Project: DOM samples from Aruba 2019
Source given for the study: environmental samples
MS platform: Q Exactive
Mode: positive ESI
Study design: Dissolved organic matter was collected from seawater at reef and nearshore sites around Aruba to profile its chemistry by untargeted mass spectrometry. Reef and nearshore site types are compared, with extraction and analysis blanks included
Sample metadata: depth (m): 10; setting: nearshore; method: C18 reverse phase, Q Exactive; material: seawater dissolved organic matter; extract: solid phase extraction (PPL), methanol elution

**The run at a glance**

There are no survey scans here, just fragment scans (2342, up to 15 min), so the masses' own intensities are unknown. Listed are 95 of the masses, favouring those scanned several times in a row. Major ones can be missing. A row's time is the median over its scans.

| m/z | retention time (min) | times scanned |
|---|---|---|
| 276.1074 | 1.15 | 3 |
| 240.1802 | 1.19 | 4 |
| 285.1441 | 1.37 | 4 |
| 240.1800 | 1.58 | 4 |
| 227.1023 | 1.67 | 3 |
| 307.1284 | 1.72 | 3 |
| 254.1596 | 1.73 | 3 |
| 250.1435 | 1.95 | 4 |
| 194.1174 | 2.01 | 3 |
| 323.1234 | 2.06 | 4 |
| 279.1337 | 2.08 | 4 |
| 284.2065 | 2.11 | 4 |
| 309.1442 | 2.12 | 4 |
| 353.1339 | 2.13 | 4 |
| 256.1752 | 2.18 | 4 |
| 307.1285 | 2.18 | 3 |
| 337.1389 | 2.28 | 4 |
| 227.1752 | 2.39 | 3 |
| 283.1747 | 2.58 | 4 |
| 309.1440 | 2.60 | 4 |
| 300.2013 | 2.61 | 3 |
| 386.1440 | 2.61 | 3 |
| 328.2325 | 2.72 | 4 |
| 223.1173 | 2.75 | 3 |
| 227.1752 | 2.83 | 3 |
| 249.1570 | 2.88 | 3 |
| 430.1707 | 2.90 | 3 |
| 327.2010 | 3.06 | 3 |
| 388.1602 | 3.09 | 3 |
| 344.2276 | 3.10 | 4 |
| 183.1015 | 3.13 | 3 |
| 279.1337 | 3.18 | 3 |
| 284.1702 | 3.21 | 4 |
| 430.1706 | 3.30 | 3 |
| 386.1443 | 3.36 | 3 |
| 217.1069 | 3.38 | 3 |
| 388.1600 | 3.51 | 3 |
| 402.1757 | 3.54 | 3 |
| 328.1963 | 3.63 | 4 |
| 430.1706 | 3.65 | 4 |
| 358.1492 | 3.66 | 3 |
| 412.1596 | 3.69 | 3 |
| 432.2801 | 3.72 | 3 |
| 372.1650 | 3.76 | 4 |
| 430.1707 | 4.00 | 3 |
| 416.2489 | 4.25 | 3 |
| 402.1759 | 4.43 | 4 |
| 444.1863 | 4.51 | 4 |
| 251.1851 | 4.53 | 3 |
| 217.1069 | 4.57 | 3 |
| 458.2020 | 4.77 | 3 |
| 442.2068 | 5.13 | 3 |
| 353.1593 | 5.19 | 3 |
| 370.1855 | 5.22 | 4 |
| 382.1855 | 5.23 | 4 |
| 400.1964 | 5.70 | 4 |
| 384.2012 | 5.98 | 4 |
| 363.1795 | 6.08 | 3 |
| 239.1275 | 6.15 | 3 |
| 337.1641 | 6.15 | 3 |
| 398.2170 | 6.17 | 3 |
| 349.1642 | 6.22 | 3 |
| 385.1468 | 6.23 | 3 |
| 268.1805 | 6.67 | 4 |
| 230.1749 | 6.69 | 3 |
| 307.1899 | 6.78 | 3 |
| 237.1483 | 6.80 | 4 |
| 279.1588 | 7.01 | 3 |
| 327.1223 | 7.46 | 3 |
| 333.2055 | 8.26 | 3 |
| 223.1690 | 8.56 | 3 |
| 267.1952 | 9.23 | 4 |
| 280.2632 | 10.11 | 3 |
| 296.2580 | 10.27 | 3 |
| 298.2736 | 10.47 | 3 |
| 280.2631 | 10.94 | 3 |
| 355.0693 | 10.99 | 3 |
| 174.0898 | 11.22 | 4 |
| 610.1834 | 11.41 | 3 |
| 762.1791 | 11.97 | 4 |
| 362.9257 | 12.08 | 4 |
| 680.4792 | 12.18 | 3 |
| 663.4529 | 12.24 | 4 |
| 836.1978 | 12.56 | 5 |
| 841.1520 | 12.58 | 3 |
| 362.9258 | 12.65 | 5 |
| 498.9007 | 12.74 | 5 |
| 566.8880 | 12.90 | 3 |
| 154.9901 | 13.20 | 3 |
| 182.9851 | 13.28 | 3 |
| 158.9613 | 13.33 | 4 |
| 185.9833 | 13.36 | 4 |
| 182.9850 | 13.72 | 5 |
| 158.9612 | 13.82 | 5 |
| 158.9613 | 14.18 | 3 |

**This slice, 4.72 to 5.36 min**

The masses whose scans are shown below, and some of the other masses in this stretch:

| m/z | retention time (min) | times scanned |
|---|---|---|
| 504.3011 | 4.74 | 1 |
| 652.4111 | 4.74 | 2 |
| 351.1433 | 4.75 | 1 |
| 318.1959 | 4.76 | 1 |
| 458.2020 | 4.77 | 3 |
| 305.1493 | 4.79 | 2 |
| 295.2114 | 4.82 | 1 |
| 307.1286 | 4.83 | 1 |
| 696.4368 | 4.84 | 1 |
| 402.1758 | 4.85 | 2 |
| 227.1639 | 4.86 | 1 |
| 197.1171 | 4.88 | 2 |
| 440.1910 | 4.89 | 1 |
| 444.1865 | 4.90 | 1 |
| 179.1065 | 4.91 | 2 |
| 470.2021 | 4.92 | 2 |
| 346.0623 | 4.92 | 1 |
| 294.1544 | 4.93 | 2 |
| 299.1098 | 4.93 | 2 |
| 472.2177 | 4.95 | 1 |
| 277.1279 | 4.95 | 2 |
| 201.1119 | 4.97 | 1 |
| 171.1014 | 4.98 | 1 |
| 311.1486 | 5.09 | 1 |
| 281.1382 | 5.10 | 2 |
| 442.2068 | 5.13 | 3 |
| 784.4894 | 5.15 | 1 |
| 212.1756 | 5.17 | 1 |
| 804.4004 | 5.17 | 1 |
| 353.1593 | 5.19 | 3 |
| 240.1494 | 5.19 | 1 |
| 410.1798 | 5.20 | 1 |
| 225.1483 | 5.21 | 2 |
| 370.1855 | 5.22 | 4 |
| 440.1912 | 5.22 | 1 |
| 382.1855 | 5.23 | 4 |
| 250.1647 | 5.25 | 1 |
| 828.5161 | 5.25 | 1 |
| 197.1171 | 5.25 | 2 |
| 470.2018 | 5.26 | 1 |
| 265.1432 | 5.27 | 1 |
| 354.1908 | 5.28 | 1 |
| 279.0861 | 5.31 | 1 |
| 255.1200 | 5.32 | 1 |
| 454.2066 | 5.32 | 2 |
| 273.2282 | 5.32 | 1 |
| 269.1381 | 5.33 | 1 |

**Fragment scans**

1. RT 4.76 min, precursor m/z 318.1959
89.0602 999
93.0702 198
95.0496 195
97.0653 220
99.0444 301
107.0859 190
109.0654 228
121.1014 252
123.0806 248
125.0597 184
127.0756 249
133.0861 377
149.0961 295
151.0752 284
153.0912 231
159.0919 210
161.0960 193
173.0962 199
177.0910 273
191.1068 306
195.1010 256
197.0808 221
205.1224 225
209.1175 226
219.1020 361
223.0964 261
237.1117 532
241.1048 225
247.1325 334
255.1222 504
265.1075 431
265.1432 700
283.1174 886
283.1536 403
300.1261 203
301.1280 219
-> Fragments with one fitting formula: 159.0919 C10H11N2+, 153.0912 C9H13O2+, 127.0756 C7H11O2+, 125.0597 C7H9O2+, 123.0806 C8H11O+, 121.1014 C9H13+, 109.0654 C7H9O+, 107.0859 C8H11+, 99.0444 C5H7O2+, 97.0653 C6H9O+, 95.0496 C6H7O+, 93.0702 C7H9+, 89.0602 C4H9O2+. Commonly read as 159.0919 (tryptophan immonium), 89.0602 (polyethylene glycol unit), though other structures fit.

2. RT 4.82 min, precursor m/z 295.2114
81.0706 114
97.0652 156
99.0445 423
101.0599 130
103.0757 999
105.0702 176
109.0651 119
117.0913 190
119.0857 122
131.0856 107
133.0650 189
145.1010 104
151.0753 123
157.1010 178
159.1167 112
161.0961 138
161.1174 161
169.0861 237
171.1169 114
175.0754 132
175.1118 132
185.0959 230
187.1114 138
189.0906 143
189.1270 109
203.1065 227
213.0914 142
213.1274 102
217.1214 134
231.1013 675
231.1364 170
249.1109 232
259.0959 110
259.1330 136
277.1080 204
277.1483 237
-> C14H31O6+; most likely C14H30O6 as [M+H]+. No structure assigned. Confidence 0.89.
Peak assignments: 161.1174 C8H17O3+ | 161.0961 C11H13O+ | 159.1167 C12H15+ | 157.1010 C12H13+ | 151.0753 C9H11O2+ | 145.1010 C11H13+ | 133.0650 C9H9O+ | 131.0856 C10H11+ | 119.0857 C9H11+ | 117.0913 C6H13O2+ | 109.0651 C7H9O+ | 105.0702 C8H9+ | 103.0757 C5H11O2+ | 101.0599 C5H9O2+ | 99.0445 C5H7O2+ | 97.0652 C6H9O+ | 81.0706 C6H9+

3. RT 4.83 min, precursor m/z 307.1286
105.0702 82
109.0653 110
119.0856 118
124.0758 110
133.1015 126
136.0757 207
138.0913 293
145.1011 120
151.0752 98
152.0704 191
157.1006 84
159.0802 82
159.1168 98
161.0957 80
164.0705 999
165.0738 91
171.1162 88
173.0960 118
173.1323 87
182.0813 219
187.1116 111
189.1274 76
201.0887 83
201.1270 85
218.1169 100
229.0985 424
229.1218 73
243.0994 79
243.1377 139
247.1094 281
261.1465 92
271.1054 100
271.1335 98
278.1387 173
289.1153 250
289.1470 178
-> C15H19N2O5+; most likely C15H18N2O5 as [M+H]+. No structure assigned. A better scan would help confirm this. Confidence 0.77.
Peak assignments: 218.1169 C13H16NO2+ | 201.1270 C14H17O+ | 189.1274 C13H17O+ | 187.1116 C13H15O+ | 182.0813 C9H12NO3+ | 173.1323 C13H17+ | 173.0960 C12H13O+ | 171.1162 C13H15+ | 164.0705 C9H10NO2+ | 161.0957 C11H13O+ | 159.1168 C12H15+ | 159.0802 C11H11O+ | 157.1006 C12H13+ | 152.0704 C8H10NO2+ | 151.0752 C9H11O2+ | 145.1011 C11H13+ | 138.0913 C8H12NO+ | 136.0757 C8H10NO+ | 133.1015 C10H13+ | 124.0758 C7H10NO+ | 119.0856 C9H11+ | 109.0653 C7H9O+ | 105.0702 C8H9+

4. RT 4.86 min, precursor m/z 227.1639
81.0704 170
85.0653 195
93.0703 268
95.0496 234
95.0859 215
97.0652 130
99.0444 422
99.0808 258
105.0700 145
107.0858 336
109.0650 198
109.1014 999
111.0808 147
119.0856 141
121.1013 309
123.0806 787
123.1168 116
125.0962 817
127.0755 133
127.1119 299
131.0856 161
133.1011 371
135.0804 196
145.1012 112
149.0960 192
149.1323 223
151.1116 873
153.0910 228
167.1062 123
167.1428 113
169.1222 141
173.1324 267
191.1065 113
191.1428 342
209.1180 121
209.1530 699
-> C13H23O3+; most likely C13H22O3 as [M+H]+. No structure assigned. Confidence 0.89.
Ranked candidates for C13H22O3 [M+H]+: 19% 6,6-dimethyl-2,5,10-undecanetrione, CC(=O)CCCC(C)(C)C(=O)CCC(C)=O | 81% other
Peak assignments: 209.1530 C13H21O2+ | 191.1428 C13H19O+ | 173.1324 C13H17+ | 169.1222 C10H17O2+ | 167.1428 C11H19O+ | 167.1062 C10H15O2+ | 153.0910 C9H13O2+ | 151.1116 C10H15O+ | 149.1323 C11H17+ | 149.0960 C10H13O+ | 145.1012 C11H13+ | 133.1011 C10H13+ | 131.0856 C10H11+ | 127.1119 C8H15O+ | 127.0755 C7H11O2+ | 125.0962 C8H13O+ | 123.1168 C9H15+ | 123.0806 C8H11O+ | 121.1013 C9H13+ | 119.0856 C9H11+ | 111.0808 C7H11O+ | 109.1014 C8H13+ | 109.0650 C7H9O+ | 107.0858 C8H11+ | 105.0700 C8H9+ | 99.0808 C6H11O+ | 99.0444 C5H7O2+ | 97.0652 C6H9O+ | 95.0859 C7H11+ | 95.0496 C6H7O+ | 93.0703 C7H9+ | 85.0653 C5H9O+ | 81.0704 C6H9+

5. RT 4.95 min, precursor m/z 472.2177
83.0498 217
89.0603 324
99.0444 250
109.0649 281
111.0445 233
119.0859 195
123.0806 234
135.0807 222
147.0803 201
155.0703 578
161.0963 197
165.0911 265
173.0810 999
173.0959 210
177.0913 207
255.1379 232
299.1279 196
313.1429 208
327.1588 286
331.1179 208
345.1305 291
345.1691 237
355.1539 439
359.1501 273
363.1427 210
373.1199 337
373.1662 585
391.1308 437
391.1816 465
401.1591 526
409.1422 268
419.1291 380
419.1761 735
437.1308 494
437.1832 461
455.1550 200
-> Tentative composition C22H34NO10+. Confidence 0.84.
Peak assignments: 401.1591 C22H25O7+ | 359.1501 C20H23O6+ | 355.1539 C21H23O5+ | 345.1691 C20H25O5+ | 327.1588 C20H23O4+ | 313.1429 C19H21O4+ | 255.1379 C17H19O2+ | 177.0913 C11H13O2+ | 173.0959 C12H13O+ | 173.0810 C8H13O4+ | 165.0911 C10H13O2+ | 161.0963 C11H13O+ | 155.0703 C8H11O3+ | 147.0803 C10H11O+ | 135.0807 C9H11O+ | 123.0806 C8H11O+ | 119.0859 C9H11+ | 111.0445 C6H7O2+ | 109.0649 C7H9O+ | 99.0444 C5H7O2+ | 89.0603 C4H9O2+ | 83.0498 C5H7O+

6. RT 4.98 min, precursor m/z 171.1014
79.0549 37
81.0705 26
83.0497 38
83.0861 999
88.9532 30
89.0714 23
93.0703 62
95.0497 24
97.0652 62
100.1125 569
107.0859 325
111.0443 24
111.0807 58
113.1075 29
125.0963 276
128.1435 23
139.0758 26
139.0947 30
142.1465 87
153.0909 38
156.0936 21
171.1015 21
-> C9H15O3+; most likely C9H14O3 as [M+H]+. No structure assigned. Confidence 0.89.
Peak assignments: 171.1015 precursor | 125.0963 C8H13O+ | 111.0807 C7H11O+ | 107.0859 C8H11+ | 97.0652 C6H9O+ | 93.0703 C7H9+ | 83.0861 C6H11+

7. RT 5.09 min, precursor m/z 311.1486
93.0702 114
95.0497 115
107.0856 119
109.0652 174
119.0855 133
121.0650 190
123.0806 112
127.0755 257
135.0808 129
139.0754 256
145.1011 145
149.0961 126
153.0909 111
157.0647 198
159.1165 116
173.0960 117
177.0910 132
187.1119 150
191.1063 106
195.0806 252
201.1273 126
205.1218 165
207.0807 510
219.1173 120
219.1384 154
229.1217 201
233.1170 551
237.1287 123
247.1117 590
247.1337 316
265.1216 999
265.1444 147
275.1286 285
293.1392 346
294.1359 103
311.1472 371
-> C16H23O6+; most likely C16H22O6 as [M+H]+. No structure assigned. Confidence 0.88.
Ranked candidates for C16H22O6 [M+H]+: 7% CC1CCC2C(C3CO3)C(=O)OC3OC4(C)CCC1C32OO4 | 4% CC12CCC3(O)C4(C)COC(=O)C4(C)C(C)(O)C13CC(=O)O2 | 89% other
Peak assignments: 311.1472 precursor | 293.1392 C16H21O5+ | 275.1286 C16H19O4+ | 265.1444 C15H21O4+ | 247.1337 C15H19O3+ | 233.1170 C14H17O3+ | 229.1217 C15H17O2+ | 219.1384 C14H19O2+ | 207.0807 C15H11O+ | 205.1218 C13H17O2+ | 201.1273 C14H17O+ | 195.0806 C14H11O+ | 191.1063 C12H15O2+ | 187.1119 C13H15O+ | 177.0910 C11H13O2+ | 173.0960 C12H13O+ | 159.1165 C12H15+ | 157.0647 C11H9O+ | 153.0909 C9H13O2+ | 149.0961 C10H13O+ | 145.1011 C11H13+ | 139.0754 C8H11O2+ | 135.0808 C9H11O+ | 127.0755 C7H11O2+ | 123.0806 C8H11O+ | 121.0650 C8H9O+ | 119.0855 C9H11+ | 109.0652 C7H9O+ | 107.0856 C8H11+ | 95.0497 C6H7O+ | 93.0702 C7H9+

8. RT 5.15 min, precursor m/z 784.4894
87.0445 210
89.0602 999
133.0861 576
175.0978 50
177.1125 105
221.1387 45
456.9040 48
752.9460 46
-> Likely HO-PEG17-OH, OCCOCCOCCOCCOCCOCCOCCOCCOCCOCCOCCOCCOCCOCCOCCOCCOCCO (C34H70O18, [M+NH4]+). Confidence 0.87. Class: Organooxygen compounds.
Ranked candidates for C34H70O18 [M+NH4]+: 87% HO-PEG17-OH, OCCOCCOCCOCCOCCOCCOCCOCCOCCOCCOCCOCCOCCOCCOCCOCCOCCO | 13% other
Peak assignments: 221.1387 C10H21O5+ (*CCOCCOCCOCCOCCO) | 177.1125 C8H17O4+ (*CCOCCOCCOCCO) | 133.0861 C6H13O3+ (*CCOCCOCCO) | 89.0602 C4H9O2+ (*CCOCCO) | 87.0445 C4H7O2+

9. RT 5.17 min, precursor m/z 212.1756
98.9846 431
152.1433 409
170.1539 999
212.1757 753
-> C11H22N3O+; most likely C11H21N3O as [M+H]+. No structure assigned. A better scan would help confirm this. Confidence 0.76.
Peak assignments: 212.1757 precursor | 170.1539 C10H20NO+ | 152.1433 C10H18N+

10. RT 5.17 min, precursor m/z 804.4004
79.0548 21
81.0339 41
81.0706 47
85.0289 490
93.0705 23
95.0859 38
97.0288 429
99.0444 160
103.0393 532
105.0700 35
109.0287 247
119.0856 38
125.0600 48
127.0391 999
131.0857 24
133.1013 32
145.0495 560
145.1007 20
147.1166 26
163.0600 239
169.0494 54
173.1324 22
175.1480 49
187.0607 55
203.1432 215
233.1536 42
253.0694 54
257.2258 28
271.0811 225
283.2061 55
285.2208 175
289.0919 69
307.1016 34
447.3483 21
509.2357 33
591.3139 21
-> Tentative composition C38H62NO17+. Confidence 0.88.
Peak assignments: 289.0919 C12H17O8+ | 285.2208 C20H29O+ | 283.2061 C20H27O+ | 271.0811 C12H15O7+ | 233.1536 C15H21O2+ | 203.1432 C14H19O+ | 187.0607 C8H11O5+ | 175.1480 C13H19+ | 169.0494 C8H9O4+ | 163.0600 C6H11O5+ | 145.0495 C6H9O4+ | 127.0391 C6H7O3+ | 125.0600 C7H9O2+ | 109.0287 C6H5O2+ | 103.0393 C4H7O3+ | 99.0444 C5H7O2+ | 97.0288 C5H5O2+ | 85.0289 C4H5O2+ | 81.0706 C6H9+ | 81.0339 C5H5O+

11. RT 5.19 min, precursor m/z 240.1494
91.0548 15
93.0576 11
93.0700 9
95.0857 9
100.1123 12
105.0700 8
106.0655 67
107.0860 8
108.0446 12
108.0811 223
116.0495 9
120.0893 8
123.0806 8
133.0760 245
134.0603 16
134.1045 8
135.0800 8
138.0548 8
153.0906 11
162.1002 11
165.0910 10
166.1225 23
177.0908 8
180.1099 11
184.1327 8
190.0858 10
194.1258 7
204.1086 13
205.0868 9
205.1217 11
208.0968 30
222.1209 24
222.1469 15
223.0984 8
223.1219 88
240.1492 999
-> [M+H]+ of C15H17N3; best candidate, uncertain: Ditolylguanidine, Cc1ccccc1N=C(N)Nc1ccccc1C. The call may need more than this one scan. Confidence 0.67.
Ranked candidates for C15H17N3 [M+H]+: 67% Ditolylguanidine, Cc1ccccc1N=C(N)Nc1ccccc1C | 33% other
Peak assignments: 240.1492 precursor | 133.0760 C8H9N2+ | 108.0811 C7H10N+ | 106.0655 C7H8N+ | 91.0548 C7H7+

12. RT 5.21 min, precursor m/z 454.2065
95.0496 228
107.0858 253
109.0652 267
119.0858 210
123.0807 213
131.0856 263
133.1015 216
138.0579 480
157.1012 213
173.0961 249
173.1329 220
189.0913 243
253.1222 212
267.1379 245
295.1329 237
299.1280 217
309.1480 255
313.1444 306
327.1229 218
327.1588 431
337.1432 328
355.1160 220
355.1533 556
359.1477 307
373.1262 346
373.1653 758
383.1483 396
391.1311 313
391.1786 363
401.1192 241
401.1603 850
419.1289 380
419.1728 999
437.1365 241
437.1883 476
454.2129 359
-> C22H32NO9+; most likely C22H28O9 as [M+NH4]+. No structure assigned. Confidence 0.95.
Peak assignments: 454.2129 precursor | 401.1603 C22H25O7+ | 383.1483 C22H23O6+ | 373.1653 C21H25O6+ | 355.1533 C21H23O5+ | 337.1432 C21H21O4+ | 327.1588 C20H23O4+ | 327.1229 C19H19O5+ | 313.1444 C19H21O4+ | 309.1480 C20H21O3+ | 295.1329 C19H19O3+ | 189.0913 C12H13O2+ | 173.1329 C13H17+ | 173.0961 C12H13O+ | 157.1012 C12H13+ | 133.1015 C10H13+ | 131.0856 C10H11+ | 123.0807 C8H11O+ | 119.0858 C9H11+ | 109.0652 C7H9O+ | 107.0858 C8H11+ | 95.0496 C6H7O+

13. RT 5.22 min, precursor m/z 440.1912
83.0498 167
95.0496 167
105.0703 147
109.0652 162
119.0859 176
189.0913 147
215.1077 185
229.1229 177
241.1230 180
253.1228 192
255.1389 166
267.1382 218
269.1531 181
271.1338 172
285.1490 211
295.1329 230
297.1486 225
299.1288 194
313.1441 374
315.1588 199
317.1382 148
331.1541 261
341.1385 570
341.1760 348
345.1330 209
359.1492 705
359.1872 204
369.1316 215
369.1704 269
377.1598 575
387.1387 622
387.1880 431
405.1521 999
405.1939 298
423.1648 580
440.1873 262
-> Composition C21H30NO9+; not identified further. Confidence 1.00.
Peak assignments: 440.1873 precursor | 423.1648 C21H27O9+ | 387.1880 C18H29NO8+• | 377.1598 C20H25O7+ | 359.1492 C20H23O6+ | 345.1330 C19H21O6+ | 341.1385 C20H21O5+ | 331.1541 C19H23O5+ | 317.1382 C18H21O5+ | 315.1588 C19H23O4+ | 313.1441 C19H21O4+ | 299.1288 C18H19O4+ | 297.1486 C19H21O3+ | 295.1329 C19H19O3+ | 285.1490 C18H21O3+ | 271.1338 C17H19O3+ | 269.1531 C18H21O2+ | 267.1382 C18H19O2+ | 255.1389 C17H19O2+ | 241.1230 C16H17O2+ | 229.1229 C15H17O2+ | 215.1077 C14H15O2+ | 189.0913 C12H13O2+ | 119.0859 C9H11+ | 109.0652 C7H9O+ | 105.0703 C8H9+ | 95.0496 C6H7O+ | 83.0498 C5H7O+

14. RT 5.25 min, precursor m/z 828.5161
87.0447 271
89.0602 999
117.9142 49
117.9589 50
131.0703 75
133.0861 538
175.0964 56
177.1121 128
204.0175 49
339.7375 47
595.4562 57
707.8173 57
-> [M+NH4]+ of C36H74O19; best candidate, uncertain: OCCOCCOCCOCCOCCOCCOCCOCCOCCOCCOCCOCCOCCOCCOCCOCCOCCOCCO. Confidence 0.69. Class: Organooxygen compounds.
Ranked candidates for C36H74O19 [M+NH4]+: 69% OCCOCCOCCOCCOCCOCCOCCOCCOCCOCCOCCOCCOCCOCCOCCOCCOCCOCCO | 31% other
Peak assignments: 177.1121 C8H17O4+ | 175.0964 C8H15O4+ | 133.0861 C6H13O3+ | 131.0703 C6H11O3+ | 89.0602 C4H9O2+ | 87.0447 C4H7O2+

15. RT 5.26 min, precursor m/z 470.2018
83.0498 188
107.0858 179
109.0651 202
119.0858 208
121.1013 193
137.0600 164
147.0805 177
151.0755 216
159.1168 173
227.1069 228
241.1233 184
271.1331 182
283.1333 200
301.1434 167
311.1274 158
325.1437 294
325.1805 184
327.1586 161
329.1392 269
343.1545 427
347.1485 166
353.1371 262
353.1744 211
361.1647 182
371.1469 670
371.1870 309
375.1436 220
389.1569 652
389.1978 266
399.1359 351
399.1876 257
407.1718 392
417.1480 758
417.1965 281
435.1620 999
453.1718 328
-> C22H32NO10+; most likely C22H28O10 as [M+NH4]+. No structure assigned. Confidence 0.92.
Peak assignments: 375.1436 C20H23O7+ | 361.1647 C20H25O6+ | 347.1485 C19H23O6+ | 343.1545 C20H23O5+ | 329.1392 C19H21O5+ | 327.1586 C20H23O4+ | 325.1805 C21H25O3+ | 325.1437 C20H21O4+ | 311.1274 C19H19O4+ | 301.1434 C18H21O4+ | 271.1331 C17H19O3+ | 241.1233 C16H17O2+ | 227.1069 C15H15O2+ | 159.1168 C12H15+ | 151.0755 C9H11O2+ | 147.0805 C10H11O+ | 137.0600 C8H9O2+ | 121.1013 C9H13+ | 119.0858 C9H11+ | 109.0651 C7H9O+ | 107.0858 C8H11+ | 83.0498 C5H7O+

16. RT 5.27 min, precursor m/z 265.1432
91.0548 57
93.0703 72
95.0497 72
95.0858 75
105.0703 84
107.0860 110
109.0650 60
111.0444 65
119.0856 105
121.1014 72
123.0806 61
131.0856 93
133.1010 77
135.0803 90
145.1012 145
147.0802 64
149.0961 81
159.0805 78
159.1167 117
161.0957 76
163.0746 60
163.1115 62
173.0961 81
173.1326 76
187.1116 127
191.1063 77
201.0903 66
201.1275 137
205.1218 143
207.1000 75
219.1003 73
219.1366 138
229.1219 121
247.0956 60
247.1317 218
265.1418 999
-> Mass differences fit 2 H2O to 229.1219, C2H4O2 to 205.1218, CH2O2 + H2O to 201.1275, C6H10O4 to 119.0856. Fragments with one fitting formula: 173.1326 C13H17+, 163.1115 C11H15O+, 161.0957 C11H13O+, 159.1167 C12H15+, 149.0961 C10H13O+, 145.1012 C11H13+, 135.0803 C9H11O+, 133.1010 C10H13+, 131.0856 C10H11+, 123.0806 C8H11O+, 121.1014 C9H13+, 119.0856 C9H11+, 111.0444 C6H7O2+, 109.0650 C7H9O+, 107.0860 C8H11+, 105.0703 C8H9+, 95.0858 C7H11+, 95.0497 C6H7O+, 93.0703 C7H9+, 91.0548 C7H7+. Commonly read as 91.0548 (benzyl or tropylium), though other structures fit.

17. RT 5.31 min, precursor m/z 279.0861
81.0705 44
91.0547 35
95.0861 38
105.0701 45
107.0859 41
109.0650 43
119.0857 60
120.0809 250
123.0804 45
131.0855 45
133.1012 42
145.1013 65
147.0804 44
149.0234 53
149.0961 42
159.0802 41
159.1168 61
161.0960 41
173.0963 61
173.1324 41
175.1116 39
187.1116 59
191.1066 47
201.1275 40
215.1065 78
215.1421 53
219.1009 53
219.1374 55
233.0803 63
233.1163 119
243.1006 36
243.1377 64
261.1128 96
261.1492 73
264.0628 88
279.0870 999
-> Mass differences fit CH2O2 to 233.0803. Fragments with one fitting formula: 149.0961 C10H13O+, 145.1013 C11H13+, 133.1012 C10H13+, 131.0855 C10H11+, 123.0804 C8H11O+, 120.0809 C8H10N+, 119.0857 C9H11+, 109.0650 C7H9O+, 107.0859 C8H11+, 105.0701 C8H9+, 95.0861 C7H11+, 91.0547 C7H7+, 81.0705 C6H9+. Commonly read as 120.0809 (phenylalanine immonium), though other structures fit.

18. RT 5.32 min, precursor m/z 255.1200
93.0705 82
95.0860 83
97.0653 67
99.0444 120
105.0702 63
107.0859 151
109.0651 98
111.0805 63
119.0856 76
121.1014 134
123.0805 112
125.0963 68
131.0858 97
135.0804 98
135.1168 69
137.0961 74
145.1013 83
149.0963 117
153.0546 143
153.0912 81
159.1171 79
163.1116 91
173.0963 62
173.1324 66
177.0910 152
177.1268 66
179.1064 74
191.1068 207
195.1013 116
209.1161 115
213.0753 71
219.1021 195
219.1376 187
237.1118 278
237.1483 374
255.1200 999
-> C11H20NaO5+; most likely C11H20O5 as [M+Na]+. No structure assigned. This ion alone may not settle the call. Confidence 0.90.
Peak assignments: 255.1200 precursor | 195.1013 C11H15O3+ | 179.1064 C11H15O2+ | 177.0910 C11H13O2+ | 163.1116 C11H15O+ | 153.0912 C9H13O2+ | 153.0546 C8H9O3+ | 149.0963 C10H13O+ | 137.0961 C9H13O+ | 135.1168 C10H15+ | 135.0804 C9H11O+ | 131.0858 C10H11+ | 125.0963 C8H13O+ | 123.0805 C8H11O+ | 121.1014 C9H13+ | 119.0856 C9H11+ | 111.0805 C7H11O+ | 109.0651 C7H9O+ | 107.0859 C8H11+ | 105.0702 C8H9+ | 99.0444 C5H7O2+ | 97.0653 C6H9O+ | 95.0860 C7H11+ | 93.0705 C7H9+

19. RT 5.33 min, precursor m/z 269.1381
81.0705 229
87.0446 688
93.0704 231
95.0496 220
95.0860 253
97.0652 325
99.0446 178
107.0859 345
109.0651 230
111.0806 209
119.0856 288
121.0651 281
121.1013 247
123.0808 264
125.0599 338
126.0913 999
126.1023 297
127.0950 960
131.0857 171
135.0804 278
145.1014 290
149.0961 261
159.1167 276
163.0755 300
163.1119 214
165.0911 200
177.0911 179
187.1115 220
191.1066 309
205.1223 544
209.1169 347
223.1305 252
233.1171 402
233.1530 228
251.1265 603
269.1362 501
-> C14H21O5+; most likely C14H20O5 as [M+H]+. No structure assigned. Confidence 0.80.
Peak assignments: 269.1362 precursor | 233.1171 C14H17O3+ | 209.1169 C12H17O3+ | 205.1223 C13H17O2+ | 191.1066 C12H15O2+ | 187.1115 C13H15O+ | 177.0911 C11H13O2+ | 165.0911 C10H13O2+ | 163.1119 C11H15O+ | 163.0755 C10H11O2+ | 159.1167 C12H15+ | 149.0961 C10H13O+ | 145.1014 C11H13+ | 135.0804 C9H11O+ | 131.0857 C10H11+ | 125.0599 C7H9O2+ | 123.0808 C8H11O+ | 121.1013 C9H13+ | 121.0651 C8H9O+ | 119.0856 C9H11+ | 111.0806 C7H11O+ | 109.0651 C7H9O+ | 107.0859 C8H11+ | 99.0446 C5H7O2+ | 97.0652 C6H9O+ | 95.0860 C7H11+ | 95.0496 C6H7O+ | 93.0704 C7H9+ | 87.0446 C4H7O2+ | 81.0705 C6H9+

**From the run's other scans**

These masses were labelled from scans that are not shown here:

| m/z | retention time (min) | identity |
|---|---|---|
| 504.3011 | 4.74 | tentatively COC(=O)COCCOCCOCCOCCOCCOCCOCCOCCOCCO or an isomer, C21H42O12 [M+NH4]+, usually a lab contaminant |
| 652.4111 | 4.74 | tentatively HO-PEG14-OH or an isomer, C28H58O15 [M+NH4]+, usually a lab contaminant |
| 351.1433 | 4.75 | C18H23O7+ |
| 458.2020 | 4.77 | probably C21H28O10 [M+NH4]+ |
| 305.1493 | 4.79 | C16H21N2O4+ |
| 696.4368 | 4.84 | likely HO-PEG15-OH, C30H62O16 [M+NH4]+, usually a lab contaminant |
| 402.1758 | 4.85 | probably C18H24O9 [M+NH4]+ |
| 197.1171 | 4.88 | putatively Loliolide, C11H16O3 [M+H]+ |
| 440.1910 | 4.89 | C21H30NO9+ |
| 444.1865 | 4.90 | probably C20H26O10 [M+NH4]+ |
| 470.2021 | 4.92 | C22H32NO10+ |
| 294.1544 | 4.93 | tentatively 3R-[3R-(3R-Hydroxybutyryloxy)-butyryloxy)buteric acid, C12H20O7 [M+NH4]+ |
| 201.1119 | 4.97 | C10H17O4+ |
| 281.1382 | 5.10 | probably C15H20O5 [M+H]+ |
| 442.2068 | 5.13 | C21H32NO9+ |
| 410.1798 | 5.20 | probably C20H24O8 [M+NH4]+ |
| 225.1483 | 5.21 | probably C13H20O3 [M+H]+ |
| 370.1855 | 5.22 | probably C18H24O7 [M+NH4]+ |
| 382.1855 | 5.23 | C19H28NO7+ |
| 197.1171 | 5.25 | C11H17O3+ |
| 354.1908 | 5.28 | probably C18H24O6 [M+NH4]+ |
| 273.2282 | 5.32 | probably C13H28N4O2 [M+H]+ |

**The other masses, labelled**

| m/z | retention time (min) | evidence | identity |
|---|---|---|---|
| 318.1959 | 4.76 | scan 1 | unassigned |
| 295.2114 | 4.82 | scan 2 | probably C14H30O6 [M+H]+ |
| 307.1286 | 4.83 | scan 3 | probably C15H18N2O5 [M+H]+ |
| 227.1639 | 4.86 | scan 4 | probably C13H22O3 [M+H]+ |
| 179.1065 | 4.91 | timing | probably [M+H-H2O]+ of the molecule that gives 197.1171 (putatively Loliolide) |
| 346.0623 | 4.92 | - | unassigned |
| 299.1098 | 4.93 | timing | probably [M+Na]+ of the molecule that gives 294.1544 (C12H20O7) |
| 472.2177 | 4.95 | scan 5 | tentatively C22H34NO10+ |
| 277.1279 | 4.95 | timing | probably [M+H]+ of the molecule that gives 294.1544 (C12H20O7) |
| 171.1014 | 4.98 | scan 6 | probably C9H14O3 [M+H]+ |
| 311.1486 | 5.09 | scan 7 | probably C16H22O6 [M+H]+ |
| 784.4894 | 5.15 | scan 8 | likely HO-PEG17-OH, C34H70O18 [M+NH4]+, usually a lab contaminant |
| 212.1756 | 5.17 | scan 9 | probably C11H21N3O [M+H]+ |
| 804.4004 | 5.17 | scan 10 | tentatively C38H62NO17+ |
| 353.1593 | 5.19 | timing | probably [M+H]+ of the molecule that gives 370.1855 (C18H24O7) |
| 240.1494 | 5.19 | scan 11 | tentatively Ditolylguanidine, C15H17N3 [M+H]+, usually a lab contaminant |
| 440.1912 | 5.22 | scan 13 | C21H30NO9+ |
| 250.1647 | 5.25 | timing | probably [M+NH4]+ of the molecule that gives 255.1200 (C11H20O5) |
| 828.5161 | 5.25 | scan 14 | tentatively OCCOCCOCCOCCOCCOCCOCCOCCOCCOCCOCCOCCOCCOCCOCCOCCOCCOCCO, C36H74O19 [M+NH4]+, usually a lab contaminant |
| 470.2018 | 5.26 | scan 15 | probably C22H28O10 [M+NH4]+ |
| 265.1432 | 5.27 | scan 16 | unassigned |
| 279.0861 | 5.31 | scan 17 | unassigned |
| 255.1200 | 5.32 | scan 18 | probably C11H20O5 [M+Na]+ |
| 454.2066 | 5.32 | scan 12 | probably C22H28O9 [M+NH4]+ |
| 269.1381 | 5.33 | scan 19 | probably C14H20O5 [M+H]+ |

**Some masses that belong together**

- At 4.88 min, 2 masses probably come from one molecule, putatively Loliolide (C11H16O3): 197.1171 [M+H]+ and 179.1065 [M+H-H2O]+.
- At 4.93 min, 3 masses probably come from one molecule, tentatively 3R-[3R-(3R-Hydroxybutyryloxy)-butyryloxy)buteric acid (C12H20O7): 294.1544 [M+NH4]+, 277.1279 [M+H]+ and 299.1098 [M+Na]+.
- At 5.22 min, 2 masses probably come from one molecule, C18H24O7: 370.1855 [M+NH4]+ and 353.1593 [M+H]+.
- At 5.32 min, 2 masses probably come from one molecule, C11H20O5: 255.1200 [M+Na]+ and 250.1647 [M+NH4]+.